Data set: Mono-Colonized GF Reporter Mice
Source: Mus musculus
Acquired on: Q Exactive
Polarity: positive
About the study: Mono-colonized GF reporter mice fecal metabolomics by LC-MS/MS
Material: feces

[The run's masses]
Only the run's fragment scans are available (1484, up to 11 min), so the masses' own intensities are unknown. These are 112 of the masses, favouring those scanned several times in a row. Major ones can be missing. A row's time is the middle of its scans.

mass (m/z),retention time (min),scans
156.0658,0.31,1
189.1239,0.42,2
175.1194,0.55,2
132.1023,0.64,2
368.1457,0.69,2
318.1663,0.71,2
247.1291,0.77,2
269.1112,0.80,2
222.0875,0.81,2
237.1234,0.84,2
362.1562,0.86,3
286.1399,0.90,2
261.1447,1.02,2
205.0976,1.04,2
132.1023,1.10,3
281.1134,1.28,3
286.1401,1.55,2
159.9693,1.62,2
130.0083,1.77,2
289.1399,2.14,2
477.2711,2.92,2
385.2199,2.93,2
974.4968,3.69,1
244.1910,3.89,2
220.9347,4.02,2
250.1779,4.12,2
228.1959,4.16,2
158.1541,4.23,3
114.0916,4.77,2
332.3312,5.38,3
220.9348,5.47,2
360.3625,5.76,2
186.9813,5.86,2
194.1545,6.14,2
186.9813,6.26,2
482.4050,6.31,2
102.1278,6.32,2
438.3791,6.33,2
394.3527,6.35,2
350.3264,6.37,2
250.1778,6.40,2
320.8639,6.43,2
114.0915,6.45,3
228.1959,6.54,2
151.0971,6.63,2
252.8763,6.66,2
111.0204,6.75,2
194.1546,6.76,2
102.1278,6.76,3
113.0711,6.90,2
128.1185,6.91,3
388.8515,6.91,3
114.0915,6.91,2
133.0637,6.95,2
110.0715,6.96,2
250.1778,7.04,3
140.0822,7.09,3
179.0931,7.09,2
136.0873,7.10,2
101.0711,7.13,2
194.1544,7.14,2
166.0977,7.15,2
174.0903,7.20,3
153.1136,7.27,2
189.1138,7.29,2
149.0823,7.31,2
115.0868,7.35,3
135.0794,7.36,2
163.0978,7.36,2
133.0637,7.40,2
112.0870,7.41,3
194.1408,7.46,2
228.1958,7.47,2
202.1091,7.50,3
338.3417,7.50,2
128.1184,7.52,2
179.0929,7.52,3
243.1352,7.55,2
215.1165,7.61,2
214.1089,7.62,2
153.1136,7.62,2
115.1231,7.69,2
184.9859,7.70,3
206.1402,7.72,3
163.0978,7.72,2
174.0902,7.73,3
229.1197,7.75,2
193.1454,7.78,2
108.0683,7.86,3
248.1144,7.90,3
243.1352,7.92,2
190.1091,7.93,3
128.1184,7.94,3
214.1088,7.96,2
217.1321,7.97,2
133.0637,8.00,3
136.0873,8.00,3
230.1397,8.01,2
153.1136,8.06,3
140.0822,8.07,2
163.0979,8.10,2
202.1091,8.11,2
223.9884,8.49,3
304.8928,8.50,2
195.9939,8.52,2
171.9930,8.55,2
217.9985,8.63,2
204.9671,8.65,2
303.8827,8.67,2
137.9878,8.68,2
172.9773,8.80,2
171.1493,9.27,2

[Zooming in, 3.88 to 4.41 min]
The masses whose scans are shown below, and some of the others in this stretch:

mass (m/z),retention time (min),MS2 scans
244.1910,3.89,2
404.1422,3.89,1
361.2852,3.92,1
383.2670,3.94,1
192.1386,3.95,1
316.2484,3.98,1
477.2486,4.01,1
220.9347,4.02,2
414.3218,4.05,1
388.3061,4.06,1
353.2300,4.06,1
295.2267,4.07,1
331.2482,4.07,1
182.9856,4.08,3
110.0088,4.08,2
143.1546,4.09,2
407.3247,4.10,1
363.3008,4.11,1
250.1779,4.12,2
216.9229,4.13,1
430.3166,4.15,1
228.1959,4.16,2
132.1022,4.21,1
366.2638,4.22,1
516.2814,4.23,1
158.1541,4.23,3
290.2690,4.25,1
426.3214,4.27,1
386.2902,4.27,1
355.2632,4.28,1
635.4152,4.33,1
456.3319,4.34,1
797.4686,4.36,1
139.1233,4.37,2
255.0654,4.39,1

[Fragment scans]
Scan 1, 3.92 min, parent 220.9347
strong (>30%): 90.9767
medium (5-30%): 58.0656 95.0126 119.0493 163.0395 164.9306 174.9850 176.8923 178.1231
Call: Likely inorganic or metal-containing ion. This scan alone may not settle the call. Confidence 0.78.

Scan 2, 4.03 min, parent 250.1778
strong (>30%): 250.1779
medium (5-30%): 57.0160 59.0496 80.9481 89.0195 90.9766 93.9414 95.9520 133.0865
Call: Composition C13H25NNaO2+; not identified further. This ion alone may not settle the call.

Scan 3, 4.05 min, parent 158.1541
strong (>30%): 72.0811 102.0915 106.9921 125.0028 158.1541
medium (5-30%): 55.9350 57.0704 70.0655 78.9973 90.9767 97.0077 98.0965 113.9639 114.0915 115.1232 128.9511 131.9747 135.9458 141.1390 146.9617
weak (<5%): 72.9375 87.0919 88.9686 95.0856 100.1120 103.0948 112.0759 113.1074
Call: Composition C9H20NO+; not identified further.

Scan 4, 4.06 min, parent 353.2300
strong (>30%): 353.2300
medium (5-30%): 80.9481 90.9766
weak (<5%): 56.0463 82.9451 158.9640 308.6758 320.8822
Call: Best ion formula, uncertain: C18H34NaO5+. This scan alone may not settle the call.

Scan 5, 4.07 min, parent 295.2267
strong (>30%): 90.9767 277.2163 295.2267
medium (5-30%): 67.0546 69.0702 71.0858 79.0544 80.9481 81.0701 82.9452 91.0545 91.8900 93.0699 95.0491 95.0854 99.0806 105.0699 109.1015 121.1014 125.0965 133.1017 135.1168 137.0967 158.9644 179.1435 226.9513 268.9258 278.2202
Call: C18H31O3+; most likely C18H30O3 as [M+H]+. No structure assigned. Confidence 0.76.
Annotated peaks: m/z 67.0546 C5H7+; m/z 69.0702 C5H9+; m/z 71.0858 C5H11+; m/z 79.0544 C6H7+; m/z 81.0701 C6H9+; m/z 91.0545 C7H7+; m/z 93.0699 C7H9+; m/z 95.0491 C6H7O+; m/z 95.0854 C7H11+; m/z 99.0806 C6H11O+ (loss of C12H20O2); m/z 105.0699 C8H9+ (loss of C10H22O3); m/z 109.1015 C8H13+ (loss of C10H18O3); m/z 121.1014 C9H13+ (loss of C9H18O3); m/z 125.0965 C8H13O+ (loss of C10H18O2); m/z 133.1017 C10H13+ (loss of C8H18O3); m/z 135.1168 C10H15+ (loss of C8H16O3); m/z 137.0967 C9H13O+ (loss of C9H18O2); m/z 179.1435 C12H19O+ (loss of C6H12O2); m/z 277.2163 C18H29O2+ (loss of H2O); m/z 295.2267 precursor

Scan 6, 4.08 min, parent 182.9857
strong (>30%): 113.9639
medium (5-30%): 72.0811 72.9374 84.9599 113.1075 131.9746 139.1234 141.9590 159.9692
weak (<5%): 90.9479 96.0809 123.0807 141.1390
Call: Likely inorganic or metal-containing ion. Confidence 0.80.

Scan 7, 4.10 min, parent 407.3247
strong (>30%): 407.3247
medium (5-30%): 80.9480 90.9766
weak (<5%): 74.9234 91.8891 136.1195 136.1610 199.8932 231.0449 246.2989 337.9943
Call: Composition C22H44N2NaO3+; not identified further. This ion alone may not settle the call.

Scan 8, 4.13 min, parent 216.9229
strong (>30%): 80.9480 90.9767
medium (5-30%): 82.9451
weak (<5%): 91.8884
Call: Likely salt cluster ion: C2O2ClF3Na3+. Confidence 0.97.

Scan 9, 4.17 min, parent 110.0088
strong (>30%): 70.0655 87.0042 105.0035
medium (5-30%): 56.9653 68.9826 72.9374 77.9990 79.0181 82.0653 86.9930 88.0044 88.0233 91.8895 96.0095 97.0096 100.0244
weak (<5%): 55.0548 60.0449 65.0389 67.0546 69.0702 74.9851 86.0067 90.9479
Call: Likely magnesium adduct ion: MgC3H4NO2+. Confidence 0.94.

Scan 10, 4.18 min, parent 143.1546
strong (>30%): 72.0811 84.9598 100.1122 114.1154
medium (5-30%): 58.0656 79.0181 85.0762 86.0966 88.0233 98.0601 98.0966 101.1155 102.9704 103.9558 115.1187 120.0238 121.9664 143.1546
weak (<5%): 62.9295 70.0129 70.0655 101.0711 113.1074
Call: C8H19N2+; most likely C8H18N2 as [M+H]+. No structure assigned. Confidence 0.74.
Annotated peaks: m/z 58.0656 C3H8N+ (loss of C5H11N); m/z 72.0811 C4H10N+ (loss of C4H9N); m/z 85.0762 C4H9N2+ (loss of C4H10); m/z 86.0966 C5H12N+ (loss of C3H7N); m/z 98.0966 C6H12N+ (loss of C2H7N); m/z 100.1122 C6H14N+ (loss of C2H5N); m/z 143.1546 precursor

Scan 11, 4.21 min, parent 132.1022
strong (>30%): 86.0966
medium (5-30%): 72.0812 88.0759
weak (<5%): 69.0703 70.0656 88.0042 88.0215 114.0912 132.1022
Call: [M+H]+ of C6H13NO2; a weak lead is Leucine, CC(C)CC(N)C(=O)O or something close to it. Confidence 0.69. Class: Carboxylic acids and derivatives.
Annotated peaks: m/z 72.0812 C4H10N+ (loss of C2H4O2); m/z 86.0966 C5H12N+ (loss of CH2O2); m/z 88.0759 C4H10NO+ (loss of C2H4O); m/z 132.1022 precursor

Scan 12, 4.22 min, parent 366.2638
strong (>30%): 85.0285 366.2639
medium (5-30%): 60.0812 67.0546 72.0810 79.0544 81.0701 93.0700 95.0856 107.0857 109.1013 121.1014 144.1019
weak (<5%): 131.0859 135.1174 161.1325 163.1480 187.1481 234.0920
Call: A weak lead: CAR 14:3, C21H35NO4, [M+H]+. Confidence 0.67.
Annotated peaks: m/z 60.0812 C3H10N+; m/z 67.0546 C5H7+; m/z 72.0810 C4H10N+; m/z 79.0544 C6H7+; m/z 81.0701 C6H9+; m/z 85.0285 C4H5O2+; m/z 93.0700 C7H9+; m/z 95.0856 C7H11+; m/z 107.0857 C8H11+; m/z 109.1013 C8H13+; m/z 121.1014 C9H13+; m/z 144.1019 C7H14NO2+; m/z 161.1325 C12H17+; m/z 187.1481 C14H19+ (loss of C7H17NO4); m/z 366.2639 precursor

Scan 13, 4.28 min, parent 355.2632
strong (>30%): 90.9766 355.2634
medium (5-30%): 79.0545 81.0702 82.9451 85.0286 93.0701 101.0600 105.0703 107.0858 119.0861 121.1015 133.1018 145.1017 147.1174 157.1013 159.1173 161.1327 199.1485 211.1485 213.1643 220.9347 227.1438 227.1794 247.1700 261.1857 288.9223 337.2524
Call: C24H35O2+; most likely C24H38O4 as [M+H-2H2O]+. No structure assigned. Confidence 0.82. Class: Steroids and steroid derivatives.
Annotated peaks: m/z 79.0545 C6H7+; m/z 81.0702 C6H9+; m/z 85.0286 C4H5O2+; m/z 93.0701 C7H9+; m/z 101.0600 C5H9O2+; m/z 105.0703 C8H9+; m/z 107.0858 C8H11+; m/z 119.0861 C9H11+; m/z 121.1015 C9H13+; m/z 133.1018 C10H13+; m/z 145.1017 C11H13+; m/z 147.1174 C11H15+; m/z 157.1013 C12H13+ (loss of C12H22O2); m/z 159.1173 C12H15+ (loss of C12H20O2); m/z 161.1327 C12H17+ (loss of C12H18O2); m/z 199.1485 C15H19+ (loss of C9H16O2); m/z 211.1485 C16H19+ (loss of C8H16O2); m/z 213.1643 C16H21+ (loss of C8H14O2); m/z 227.1438 C16H19O+ (loss of C8H16O); m/z 227.1794 C17H23+ (loss of C7H12O2); m/z 247.1700 C16H23O2+ (loss of C8H12); m/z 261.1857 C17H25O2+ (loss of C7H10); m/z 337.2524 C24H33O+ (loss of H2O); m/z 355.2634 precursor
Candidates for C24H38O4 [M+H-2H2O]+, with the chance of each: Apocholic acid, CC(CCC(=O)O)C1CCC2=C3CCC4CC(O)CCC4(C)C3CC(O)C21C (25%); CC(CCC(=O)O)C1CCC2C3C(O)CC4CCC=CC4(C)C3CC(O)C12C (11%); something else (64%)

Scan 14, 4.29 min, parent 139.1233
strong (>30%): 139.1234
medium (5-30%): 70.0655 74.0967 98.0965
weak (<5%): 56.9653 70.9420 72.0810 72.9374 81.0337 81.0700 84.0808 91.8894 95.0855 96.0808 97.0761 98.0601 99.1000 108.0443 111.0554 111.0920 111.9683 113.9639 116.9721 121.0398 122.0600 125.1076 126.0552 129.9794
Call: Best ion formula, uncertain: C8H15N2+. This spectrum alone may not be enough to confirm it. Confidence 0.73.
Annotated peaks: m/z 70.0655 C4H8N+ (loss of C4H7N); m/z 72.0810 C4H10N+ (loss of C4H5N); m/z 74.0967 C4H12N+ (loss of C4H3N); m/z 81.0700 C6H9+ (loss of C2H6N2); m/z 84.0808 C5H10N+ (loss of C3H5N); m/z 95.0855 C7H11+ (loss of CH4N2); m/z 96.0808 C6H10N+ (loss of C2H5N); m/z 97.0761 C5H9N2+ (loss of C3H6); m/z 98.0965 C6H12N+ (loss of C2H3N); m/z 111.0920 C6H11N2+ (loss of C2H4); m/z 125.1076 C7H13N2+ (loss of CH2); m/z 139.1234 precursor

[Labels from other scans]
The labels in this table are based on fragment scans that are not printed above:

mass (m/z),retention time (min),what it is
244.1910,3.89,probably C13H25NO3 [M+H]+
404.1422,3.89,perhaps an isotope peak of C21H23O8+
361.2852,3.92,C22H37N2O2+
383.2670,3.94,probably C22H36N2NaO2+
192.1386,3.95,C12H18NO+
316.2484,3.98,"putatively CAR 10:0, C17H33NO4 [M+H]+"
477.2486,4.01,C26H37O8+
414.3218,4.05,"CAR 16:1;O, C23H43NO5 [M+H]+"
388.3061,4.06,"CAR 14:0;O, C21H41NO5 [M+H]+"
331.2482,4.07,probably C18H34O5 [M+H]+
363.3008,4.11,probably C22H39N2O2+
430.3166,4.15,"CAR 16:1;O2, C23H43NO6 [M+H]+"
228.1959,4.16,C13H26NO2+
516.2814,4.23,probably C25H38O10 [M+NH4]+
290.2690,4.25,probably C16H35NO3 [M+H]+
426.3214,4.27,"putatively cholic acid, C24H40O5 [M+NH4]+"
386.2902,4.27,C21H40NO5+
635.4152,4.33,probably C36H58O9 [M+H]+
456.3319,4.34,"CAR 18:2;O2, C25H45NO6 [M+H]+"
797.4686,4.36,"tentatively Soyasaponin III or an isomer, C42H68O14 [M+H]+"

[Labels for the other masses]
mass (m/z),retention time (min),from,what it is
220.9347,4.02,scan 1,probably an inorganic or metal-containing ion
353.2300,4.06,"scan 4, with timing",probably [M+Na]+ of the molecule that gives 331.2482 (C18H34O5)
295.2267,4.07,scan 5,probably C18H30O3 [M+H]+
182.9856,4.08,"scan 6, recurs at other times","probably an inorganic or metal-containing ion (perhaps background, or a peak's tail)"
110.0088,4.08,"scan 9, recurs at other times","probably a magnesium adduct ion (perhaps background, or a peak's tail)"
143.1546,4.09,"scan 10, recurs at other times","probably C8H18N2 [M+H]+ (perhaps background, or a peak's tail)"
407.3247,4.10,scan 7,probably C22H44N2NaO3+
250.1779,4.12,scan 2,probably C13H25NNaO2+
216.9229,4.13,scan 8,probably a salt cluster ion
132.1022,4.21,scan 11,"tentatively Leucine or an isomer, C6H13NO2 [M+H]+"
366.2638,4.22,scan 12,"tentatively CAR 14:3, C21H35NO4 [M+H]+"
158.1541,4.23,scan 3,probably C9H20NO+
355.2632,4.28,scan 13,probably C24H38O4 [M+H-2H2O]+
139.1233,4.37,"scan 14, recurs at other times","tentatively C8H15N2+ (perhaps background, or a peak's tail)"
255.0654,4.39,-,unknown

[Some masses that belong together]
- At 4.07 min, 2 masses probably come from one molecule, C18H34O5: 331.2482 [M+H]+ and 353.2300 [M+Na]+.